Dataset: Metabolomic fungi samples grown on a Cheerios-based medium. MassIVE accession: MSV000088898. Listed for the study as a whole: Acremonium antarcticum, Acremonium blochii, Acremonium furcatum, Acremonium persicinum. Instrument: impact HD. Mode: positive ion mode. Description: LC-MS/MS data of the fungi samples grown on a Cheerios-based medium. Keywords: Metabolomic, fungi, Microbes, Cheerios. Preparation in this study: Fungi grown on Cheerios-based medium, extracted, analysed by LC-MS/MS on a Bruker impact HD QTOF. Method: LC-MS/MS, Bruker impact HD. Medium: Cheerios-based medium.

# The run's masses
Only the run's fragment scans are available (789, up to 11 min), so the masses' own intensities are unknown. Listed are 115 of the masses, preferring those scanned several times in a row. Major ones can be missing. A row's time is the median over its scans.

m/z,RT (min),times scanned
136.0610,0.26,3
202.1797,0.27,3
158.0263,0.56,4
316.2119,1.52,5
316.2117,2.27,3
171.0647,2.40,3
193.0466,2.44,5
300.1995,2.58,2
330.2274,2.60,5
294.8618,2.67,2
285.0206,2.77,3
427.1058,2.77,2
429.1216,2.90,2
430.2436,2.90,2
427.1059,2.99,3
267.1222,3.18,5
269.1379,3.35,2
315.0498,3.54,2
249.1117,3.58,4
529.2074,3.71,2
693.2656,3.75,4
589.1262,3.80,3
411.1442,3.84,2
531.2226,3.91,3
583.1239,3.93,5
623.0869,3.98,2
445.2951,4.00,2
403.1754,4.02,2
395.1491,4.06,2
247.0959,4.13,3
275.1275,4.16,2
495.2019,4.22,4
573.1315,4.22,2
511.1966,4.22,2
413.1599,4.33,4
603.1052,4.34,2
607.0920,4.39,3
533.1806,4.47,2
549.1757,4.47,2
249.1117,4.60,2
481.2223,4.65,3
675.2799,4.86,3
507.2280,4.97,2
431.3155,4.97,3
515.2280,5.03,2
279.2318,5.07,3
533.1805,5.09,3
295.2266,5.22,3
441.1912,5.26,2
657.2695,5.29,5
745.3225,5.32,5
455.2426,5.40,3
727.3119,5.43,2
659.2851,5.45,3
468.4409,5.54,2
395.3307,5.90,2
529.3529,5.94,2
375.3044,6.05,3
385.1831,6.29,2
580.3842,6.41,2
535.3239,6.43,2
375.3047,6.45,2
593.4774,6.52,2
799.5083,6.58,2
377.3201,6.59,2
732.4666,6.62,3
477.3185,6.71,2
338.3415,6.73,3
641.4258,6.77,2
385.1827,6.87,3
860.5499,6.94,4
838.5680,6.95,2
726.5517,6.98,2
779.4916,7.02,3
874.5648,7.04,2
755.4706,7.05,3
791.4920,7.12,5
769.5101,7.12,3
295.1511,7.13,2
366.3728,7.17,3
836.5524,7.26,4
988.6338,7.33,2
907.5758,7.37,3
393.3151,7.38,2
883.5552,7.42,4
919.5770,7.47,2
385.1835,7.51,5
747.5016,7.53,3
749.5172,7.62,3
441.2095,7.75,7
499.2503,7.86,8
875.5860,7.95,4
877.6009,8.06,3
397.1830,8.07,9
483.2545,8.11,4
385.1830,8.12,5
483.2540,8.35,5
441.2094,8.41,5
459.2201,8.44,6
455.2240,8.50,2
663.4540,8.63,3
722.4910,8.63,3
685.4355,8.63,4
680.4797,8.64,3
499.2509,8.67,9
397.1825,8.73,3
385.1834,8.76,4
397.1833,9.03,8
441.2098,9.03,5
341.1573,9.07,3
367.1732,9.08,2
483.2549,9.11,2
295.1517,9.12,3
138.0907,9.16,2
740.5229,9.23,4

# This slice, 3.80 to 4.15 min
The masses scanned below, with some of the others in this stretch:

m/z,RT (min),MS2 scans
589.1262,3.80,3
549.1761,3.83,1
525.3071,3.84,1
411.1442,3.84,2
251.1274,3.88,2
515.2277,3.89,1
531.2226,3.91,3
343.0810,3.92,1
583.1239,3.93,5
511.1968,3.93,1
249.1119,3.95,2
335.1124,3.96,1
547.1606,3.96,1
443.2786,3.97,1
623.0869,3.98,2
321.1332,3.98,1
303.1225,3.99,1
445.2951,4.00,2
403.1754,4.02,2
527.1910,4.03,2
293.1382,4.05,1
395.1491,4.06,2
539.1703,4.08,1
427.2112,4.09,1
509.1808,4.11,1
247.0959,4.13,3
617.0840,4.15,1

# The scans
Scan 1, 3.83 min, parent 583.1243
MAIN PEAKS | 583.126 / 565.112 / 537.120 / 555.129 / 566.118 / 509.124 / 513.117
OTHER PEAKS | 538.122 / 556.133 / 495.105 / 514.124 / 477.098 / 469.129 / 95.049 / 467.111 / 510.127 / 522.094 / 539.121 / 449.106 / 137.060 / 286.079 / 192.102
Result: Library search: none. No formula scored well. Precursor loses H2O to 565.112, CO to 555.129, C2H2O3 to 509.124. Low-mass fragments fit 95.049 C6H7O+.

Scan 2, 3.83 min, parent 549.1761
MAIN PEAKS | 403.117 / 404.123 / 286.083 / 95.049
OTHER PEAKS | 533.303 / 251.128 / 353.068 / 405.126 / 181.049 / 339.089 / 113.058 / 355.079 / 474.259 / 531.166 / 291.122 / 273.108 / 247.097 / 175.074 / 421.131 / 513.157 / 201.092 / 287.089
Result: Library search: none. Candidate ion formulas, none certain: C31H25N4O6+ 0.15. Precursor loses C6H10O4 to 403.117.

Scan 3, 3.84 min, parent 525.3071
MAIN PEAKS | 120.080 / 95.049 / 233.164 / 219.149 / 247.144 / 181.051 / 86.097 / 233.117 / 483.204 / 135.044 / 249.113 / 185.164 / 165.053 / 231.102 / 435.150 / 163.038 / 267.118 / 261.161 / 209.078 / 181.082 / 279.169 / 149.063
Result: C29H41N4O5+; most likely C29H40N4O5 as [M+H]+. No structure assigned. This scan alone may not settle the call. (p = 0.78).
Peaks: 279.169 C15H23N2O3+ | 247.144 C14H19N2O2+ | 233.164 C14H21N2O+ | 233.117 C14H17O3+ | 231.102 C17H13N+• | 219.149 C13H19N2O+ | 209.078 C9H11N3O3+• | 185.164 C10H21N2O+ | 165.053 C9H9O3+ | 163.038 C9H7O3+ | 135.044 C8H7O2+ | 120.080 C8H10N+ | 95.049 C6H7O+ | 86.097 C5H12N+

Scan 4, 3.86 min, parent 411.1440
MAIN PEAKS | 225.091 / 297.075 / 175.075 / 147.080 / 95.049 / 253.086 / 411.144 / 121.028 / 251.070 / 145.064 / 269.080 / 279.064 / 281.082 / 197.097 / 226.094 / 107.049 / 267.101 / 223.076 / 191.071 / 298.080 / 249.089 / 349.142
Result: Ion formula probably C23H23O7+. (p = 0.63).
Peaks: 411.144 C23H23O7+ precursor | 349.142 C22H21O4+ (CH2O3 lost) | 297.075 C17H13O5+ | 279.064 C17H11O4+ | 269.080 C16H13O4+ | 267.101 C17H15O3+ | 253.086 C16H13O3+ | 251.070 C16H11O3+ | 249.089 C17H13O2+ | 225.091 C15H13O2+ | 175.075 C11H11O2+ | 147.080 C10H11O+ | 145.064 C10H9O+ | 121.028 C7H5O2+ | 107.049 C7H7O+ | 95.049 C6H7O+

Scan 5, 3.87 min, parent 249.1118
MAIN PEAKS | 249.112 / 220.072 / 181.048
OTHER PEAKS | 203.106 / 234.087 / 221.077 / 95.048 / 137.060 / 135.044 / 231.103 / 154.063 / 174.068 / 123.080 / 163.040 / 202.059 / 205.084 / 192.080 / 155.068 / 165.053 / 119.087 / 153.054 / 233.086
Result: C14H17O4+; most likely C14H16O4 as [M+H]+. No structure assigned. (p = 0.93). Likely class: Benzopyrans.
Peaks: 249.112 C14H17O4+ precursor | 234.087 C13H14O4+• | 220.072 C12H12O4+• | 203.106 C13H15O2+ (CH2O2 lost) | 181.048 C9H9O4+ (C5H8 lost) | 165.053 C9H9O3+ (C5H8O lost) | 153.054 C8H9O3+ (C6H8O lost) | 135.044 C8H7O2+ | 95.048 C6H7O+

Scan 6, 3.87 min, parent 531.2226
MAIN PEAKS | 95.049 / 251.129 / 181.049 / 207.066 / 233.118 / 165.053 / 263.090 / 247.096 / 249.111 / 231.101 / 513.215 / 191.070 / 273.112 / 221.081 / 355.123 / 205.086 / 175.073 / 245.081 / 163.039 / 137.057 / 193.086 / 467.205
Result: Ion formula probably C28H35O10+. (p = 0.79).
Peaks: 467.205 C27H31O7+ (CH2O2 + H2O lost) | 273.112 C16H17O4+ | 263.090 C14H15O5+ | 249.111 C14H17O4+ | 247.096 C14H15O4+ | 245.081 C14H13O4+ | 231.101 C14H15O3+ | 221.081 C12H13O4+ | 193.086 C11H13O3+ | 191.070 C11H11O3+ | 181.049 C9H9O4+ | 165.053 C9H9O3+ | 163.039 C9H7O3+ | 95.049 C6H7O+

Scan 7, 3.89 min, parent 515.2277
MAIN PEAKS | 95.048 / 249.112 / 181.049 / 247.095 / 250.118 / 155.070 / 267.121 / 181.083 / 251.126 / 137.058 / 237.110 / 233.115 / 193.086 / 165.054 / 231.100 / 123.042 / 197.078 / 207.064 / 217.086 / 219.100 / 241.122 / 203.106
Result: Ion formula probably C28H35O9+. (p = 0.80).
Peaks: 267.121 C14H19O5+ | 251.126 C14H19O4+ | 249.112 C14H17O4+ | 247.095 C14H15O4+ | 241.122 C16H17O2+ | 237.110 C13H17O4+ | 233.115 C14H17O3+ | 231.100 C14H15O3+ | 219.100 C13H15O3+ | 217.086 C13H13O3+ | 207.064 C11H11O4+ | 203.106 C13H15O2+ | 181.049 C9H9O4+ | 165.054 C9H9O3+ | 155.070 C8H11O3+ | 95.048 C6H7O+

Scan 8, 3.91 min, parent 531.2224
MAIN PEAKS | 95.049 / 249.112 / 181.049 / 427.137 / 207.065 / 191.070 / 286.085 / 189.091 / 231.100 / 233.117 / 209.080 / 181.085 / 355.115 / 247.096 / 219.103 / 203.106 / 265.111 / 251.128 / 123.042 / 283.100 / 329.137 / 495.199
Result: C28H35O10+; most likely C28H34O10 as [M+H]+. No structure assigned. (p = 0.77).
Peaks: 495.199 C28H31O8+ (2 H2O lost) | 427.137 C23H23O8+ | 355.115 C20H19O6+ | 329.137 C19H21O5+ | 283.100 C10H19O9+ | 251.128 C14H19O4+ | 249.112 C14H17O4+ | 247.096 C14H15O4+ | 233.117 C14H17O3+ | 231.100 C14H15O3+ | 209.080 C11H13O4+ | 207.065 C11H11O4+ | 203.106 C13H15O2+ | 191.070 C11H11O3+ | 189.091 C12H13O2+ | 181.085 C10H13O3+ | 181.049 C9H9O4+ | 95.049 C6H7O+

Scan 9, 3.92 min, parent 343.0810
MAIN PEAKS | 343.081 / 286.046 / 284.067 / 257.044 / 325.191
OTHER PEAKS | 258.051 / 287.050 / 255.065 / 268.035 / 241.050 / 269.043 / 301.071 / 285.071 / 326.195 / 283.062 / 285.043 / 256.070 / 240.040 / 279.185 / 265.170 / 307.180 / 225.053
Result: Ion formula C18H15O7+; adduct and structure open. (p = 0.99).
Peaks: 343.081 C18H15O7+ precursor | 286.046 C15H10O6+• | 284.067 C16H12O5+• | 269.043 C15H9O5+ (C3H6O2 lost) | 268.035 C15H8O5+• | 258.051 C14H10O5+• | 257.044 C14H9O5+ (C4H6O2 lost) | 241.050 C14H9O4+

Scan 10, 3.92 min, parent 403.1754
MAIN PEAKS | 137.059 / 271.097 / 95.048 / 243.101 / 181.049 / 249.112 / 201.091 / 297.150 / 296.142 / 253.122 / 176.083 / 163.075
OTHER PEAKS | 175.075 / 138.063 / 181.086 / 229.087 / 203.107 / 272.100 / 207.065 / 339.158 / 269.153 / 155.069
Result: C22H27O7+; most likely C22H26O7 as [M+H]+. No structure assigned. (p = 0.82).
Possible structures for C22H26O7 [M+H]+ (probability): Lariciresinol acetate, COc1cc(CC2COC(c3ccc(O)c(OC)c3)C2COC(C)=O)ccc1O, p=0.22 | COc1cc(CC2C(=O)OCC2Cc2cc(OC)c(OC)c(OC)c2)ccc1O, p=0.04 | other, p=0.74
Peaks: 339.158 C21H23O4+ (CH2O2 + H2O lost) | 271.097 C16H15O4+ | 269.153 C18H21O2+ | 253.122 C17H17O2+ | 249.112 C14H17O4+ | 243.101 C15H15O3+ | 207.065 C11H11O4+ | 201.091 C13H13O2+ | 181.086 C10H13O3+ | 181.049 C9H9O4+ | 176.083 C11H12O2+• | 175.075 C11H11O2+ | 163.075 C10H11O2+ | 155.069 C8H11O3+ | 95.048 C6H7O+

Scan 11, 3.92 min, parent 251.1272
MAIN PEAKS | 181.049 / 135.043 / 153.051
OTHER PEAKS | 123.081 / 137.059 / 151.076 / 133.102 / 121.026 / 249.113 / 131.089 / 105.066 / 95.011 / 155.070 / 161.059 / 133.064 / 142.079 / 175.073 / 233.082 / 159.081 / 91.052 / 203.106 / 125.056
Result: Ion formula probably C14H19O4+. (p = 0.90).
Peaks: 203.106 C13H15O2+ (CH4O2 lost) | 181.049 C9H9O4+ (C5H10 lost) | 161.059 C10H9O2+ (C4H10O2 lost) | 159.081 C11H11O+ (C3H8O3 lost) | 155.070 C8H11O3+ (C6H8O lost) | 151.076 C9H11O2+ | 135.043 C8H7O2+ | 133.064 C9H9O+

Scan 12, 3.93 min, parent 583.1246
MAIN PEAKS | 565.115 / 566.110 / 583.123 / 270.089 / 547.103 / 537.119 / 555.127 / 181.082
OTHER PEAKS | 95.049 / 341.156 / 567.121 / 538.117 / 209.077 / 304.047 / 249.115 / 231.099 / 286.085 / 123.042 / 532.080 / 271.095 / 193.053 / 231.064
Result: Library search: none. No formula scored well. Precursor loses CO to 555.127, 2 H2O to 547.103, CH2O2 to 537.119. Low-mass fragments fit 95.049 C6H7O+.

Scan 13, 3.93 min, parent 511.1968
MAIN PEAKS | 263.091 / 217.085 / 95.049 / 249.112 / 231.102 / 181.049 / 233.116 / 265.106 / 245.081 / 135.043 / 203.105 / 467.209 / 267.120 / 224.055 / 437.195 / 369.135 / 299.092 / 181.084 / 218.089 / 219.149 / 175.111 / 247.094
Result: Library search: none. No formula scored well. Precursor loses C2H2O3 to 437.195. Low-mass fragments fit 95.049 C6H7O+.

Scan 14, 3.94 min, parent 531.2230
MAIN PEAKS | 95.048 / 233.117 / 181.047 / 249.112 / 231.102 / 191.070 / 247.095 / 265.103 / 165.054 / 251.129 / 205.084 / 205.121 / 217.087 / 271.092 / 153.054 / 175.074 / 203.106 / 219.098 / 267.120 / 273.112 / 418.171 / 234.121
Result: Ion formula probably C28H35O10+. (p = 0.79).
Peaks: 249.112 C14H17O4+ | 247.095 C14H15O4+ | 233.117 C14H17O3+ | 231.102 C14H15O3+ | 205.121 C13H17O2+ | 205.084 C12H13O3+ | 203.106 C13H15O2+ | 191.070 C11H11O3+ | 175.074 C11H11O2+ | 165.054 C9H9O3+ | 153.054 C8H9O3+ | 95.048 C6H7O+

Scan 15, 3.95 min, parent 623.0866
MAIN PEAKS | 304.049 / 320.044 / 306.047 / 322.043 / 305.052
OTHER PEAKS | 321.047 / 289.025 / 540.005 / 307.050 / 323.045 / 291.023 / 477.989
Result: Ion formula probably C32H25Cl2O9+. (p = 0.62).
Peaks: 322.043 C12H15ClO8+• | 289.025 C15H10ClO4+

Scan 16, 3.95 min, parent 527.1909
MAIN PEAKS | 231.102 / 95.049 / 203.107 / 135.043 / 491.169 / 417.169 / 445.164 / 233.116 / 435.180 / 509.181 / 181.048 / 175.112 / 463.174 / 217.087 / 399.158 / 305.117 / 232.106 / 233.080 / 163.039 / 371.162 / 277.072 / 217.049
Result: C28H31O10+; most likely C28H30O10 as [M+H]+. No structure assigned. (p = 0.93).
Peaks: 491.169 C28H27O8+ (2 H2O lost) | 463.174 C27H27O7+ (CH2O2 + H2O lost) | 445.164 C27H25O6+ | 435.180 C26H27O6+ (C2H4O4 lost) | 417.169 C26H25O5+ | 399.158 C26H23O4+ | 371.162 C25H23O3+ | 305.117 C20H17O3+ | 233.116 C14H17O3+ | 233.080 C13H13O4+ | 231.102 C14H15O3+ | 217.049 C12H9O4+ | 203.107 C13H15O2+ | 181.048 C9H9O4+ | 175.112 C12H15O+ | 163.039 C9H7O3+ | 135.043 C8H7O2+ | 95.049 C6H7O+

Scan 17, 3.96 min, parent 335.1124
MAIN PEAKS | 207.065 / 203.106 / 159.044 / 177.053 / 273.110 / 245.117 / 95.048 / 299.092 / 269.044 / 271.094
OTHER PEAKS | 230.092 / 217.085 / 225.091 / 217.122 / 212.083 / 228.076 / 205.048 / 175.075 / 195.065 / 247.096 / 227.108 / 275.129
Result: C17H19O7+; most likely C17H18O7 as [M+H]+. No structure assigned. (p = 0.91).
Peaks: 299.092 C17H15O5+ (2 H2O lost) | 273.110 C16H17O4+ (CH2O3 lost) | 269.044 C15H9O5+ | 247.096 C14H15O4+ (C3H4O3 lost) | 245.117 C15H17O3+ (C2H2O4 lost) | 230.092 C14H14O3+• | 228.076 C14H12O3+• | 217.122 C14H17O2+ | 217.085 C13H13O3+ | 212.083 C14H12O2+• | 207.065 C11H11O4+ | 205.048 C11H9O4+ | 203.106 C13H15O2+ | 177.053 C10H9O3+ | 175.075 C11H11O2+ | 159.044 C10H7O2+ | 95.048 C6H7O+

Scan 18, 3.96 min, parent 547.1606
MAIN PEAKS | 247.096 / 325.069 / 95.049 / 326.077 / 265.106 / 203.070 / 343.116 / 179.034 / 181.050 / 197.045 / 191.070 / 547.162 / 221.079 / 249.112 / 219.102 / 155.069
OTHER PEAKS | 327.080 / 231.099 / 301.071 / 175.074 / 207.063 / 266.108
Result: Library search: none. No formula scored well. Low-mass fragments fit 95.049 C6H7O+.

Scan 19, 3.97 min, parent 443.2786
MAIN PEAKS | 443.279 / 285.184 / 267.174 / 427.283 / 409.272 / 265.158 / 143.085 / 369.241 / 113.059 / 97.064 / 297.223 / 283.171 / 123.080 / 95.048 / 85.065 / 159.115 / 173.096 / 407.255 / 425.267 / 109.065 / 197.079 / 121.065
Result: Ion formula C27H39O5+; adduct and structure open. (p = 0.97).
Peaks: 443.279 C27H39O5+ precursor | 425.267 C27H37O4+ (H2O lost) | 407.255 C27H35O3+ (2 H2O lost) | 369.241 C24H33O3+ (C3H6O2 lost) | 285.184 C19H25O2+ | 267.174 C19H23O+ | 265.158 C19H21O+ | 173.096 C12H13O+ | 159.115 C12H15+ | 143.085 C11H11+ | 121.065 C8H9O+ | 113.059 C6H9O2+ | 109.065 C7H9O+ | 97.064 C6H9O+ | 95.048 C6H7O+ | 85.065 C5H9O+

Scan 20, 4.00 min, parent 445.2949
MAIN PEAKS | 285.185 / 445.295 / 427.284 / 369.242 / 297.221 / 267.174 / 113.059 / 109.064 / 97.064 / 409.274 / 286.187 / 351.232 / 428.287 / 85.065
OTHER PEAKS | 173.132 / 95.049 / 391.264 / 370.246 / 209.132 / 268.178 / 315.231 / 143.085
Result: Ion formula C27H41O5+; adduct and structure open. (p = 1.00).
Peaks: 445.295 C27H41O5+ precursor | 427.284 C27H39O4+ (H2O lost) | 409.274 C27H37O3+ (2 H2O lost) | 369.242 C24H33O3+ (C3H8O2 lost) | 351.232 C24H31O2+ | 315.231 C21H31O2+ | 297.221 C21H29O+ | 285.185 C19H25O2+ | 267.174 C19H23O+ | 209.132 C16H17+ | 173.132 C13H17+ | 143.085 C11H11+ | 113.059 C6H9O2+ | 109.064 C7H9O+ | 97.064 C6H9O+ | 95.049 C6H7O+ | 85.065 C5H9O+

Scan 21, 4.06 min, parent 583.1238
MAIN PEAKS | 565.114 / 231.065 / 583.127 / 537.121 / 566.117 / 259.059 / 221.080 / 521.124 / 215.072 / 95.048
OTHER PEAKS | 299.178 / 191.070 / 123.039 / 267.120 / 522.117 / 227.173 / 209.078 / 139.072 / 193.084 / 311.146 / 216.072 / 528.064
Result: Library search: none. Candidate ion formulas, none certain: C30H25ClN2NaO7+ 0.08.

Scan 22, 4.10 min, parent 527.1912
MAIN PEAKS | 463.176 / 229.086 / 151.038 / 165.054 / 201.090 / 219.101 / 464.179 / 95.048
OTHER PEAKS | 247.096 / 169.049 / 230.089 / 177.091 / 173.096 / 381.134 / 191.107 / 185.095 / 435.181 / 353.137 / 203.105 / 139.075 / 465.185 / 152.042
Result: Ion formula probably C28H31O10+. (p = 0.57).
Possible structures for C28H30O10 [M+H]+ (probability): Solanaceae, C=C1C(=O)OC2CC1(C)C1C(=O)C3(O)OC14C(O)(CCC1C3C(O)C=C3CC=CC(=O)C31C)C(=O)OC24C, p=0.28 | C=C1C(=O)OC2CC1(C)C1C(=O)C3(O)OC14C(O)(CCC1C3CC(O)C3=CC=CC(=O)C31C)C(=O)OC24C, p=0.06 | other, p=0.66
Peaks: 353.137 C21H21O5+ | 247.096 C14H15O4+ | 229.086 C14H13O3+ | 219.101 C13H15O3+ | 203.105 C13H15O2+ | 201.090 C13H13O2+ | 185.095 C13H13O+ | 177.091 C11H13O2+ | 173.096 C12H13O+ | 169.049 C8H9O4+ | 165.054 C9H9O3+ | 151.038 C8H7O3+ | 139.075 C8H11O2+ | 95.048 C6H7O+

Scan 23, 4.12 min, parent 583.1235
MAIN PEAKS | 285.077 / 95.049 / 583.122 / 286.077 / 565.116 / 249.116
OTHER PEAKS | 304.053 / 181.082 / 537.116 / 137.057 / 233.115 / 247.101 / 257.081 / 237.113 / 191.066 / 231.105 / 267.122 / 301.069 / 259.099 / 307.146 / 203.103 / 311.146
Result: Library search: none. No formula scored well. Precursor loses CH2O2 to 537.116. Low-mass fragments fit 95.049 C6H7O+.

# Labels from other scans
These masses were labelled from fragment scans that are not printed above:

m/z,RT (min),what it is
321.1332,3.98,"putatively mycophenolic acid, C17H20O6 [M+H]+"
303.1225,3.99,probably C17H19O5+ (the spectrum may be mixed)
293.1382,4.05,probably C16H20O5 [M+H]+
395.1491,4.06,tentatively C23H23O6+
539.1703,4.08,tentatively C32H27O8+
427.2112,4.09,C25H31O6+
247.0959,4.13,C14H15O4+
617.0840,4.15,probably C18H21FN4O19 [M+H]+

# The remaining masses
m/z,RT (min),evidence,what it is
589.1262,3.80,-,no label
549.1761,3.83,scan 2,no label
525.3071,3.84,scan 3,probably C29H40N4O5 [M+H]+
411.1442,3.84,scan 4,tentatively C23H23O7+
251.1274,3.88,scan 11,tentatively C14H19O4+
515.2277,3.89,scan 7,tentatively C28H35O9+
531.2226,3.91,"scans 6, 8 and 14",probably C28H34O10 [M+H]+
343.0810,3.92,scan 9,C18H15O7+
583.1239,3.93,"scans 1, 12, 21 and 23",no label
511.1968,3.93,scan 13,no label
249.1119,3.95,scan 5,probably C14H16O4 [M+H]+
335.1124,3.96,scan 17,probably C17H18O7 [M+H]+
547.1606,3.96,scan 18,no label
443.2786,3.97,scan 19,C27H39O5+
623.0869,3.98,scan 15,tentatively C32H25Cl2O9+
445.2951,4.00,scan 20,C27H41O5+
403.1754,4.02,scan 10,probably C22H26O7 [M+H]+
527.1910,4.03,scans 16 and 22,probably C28H30O10 [M+H]+
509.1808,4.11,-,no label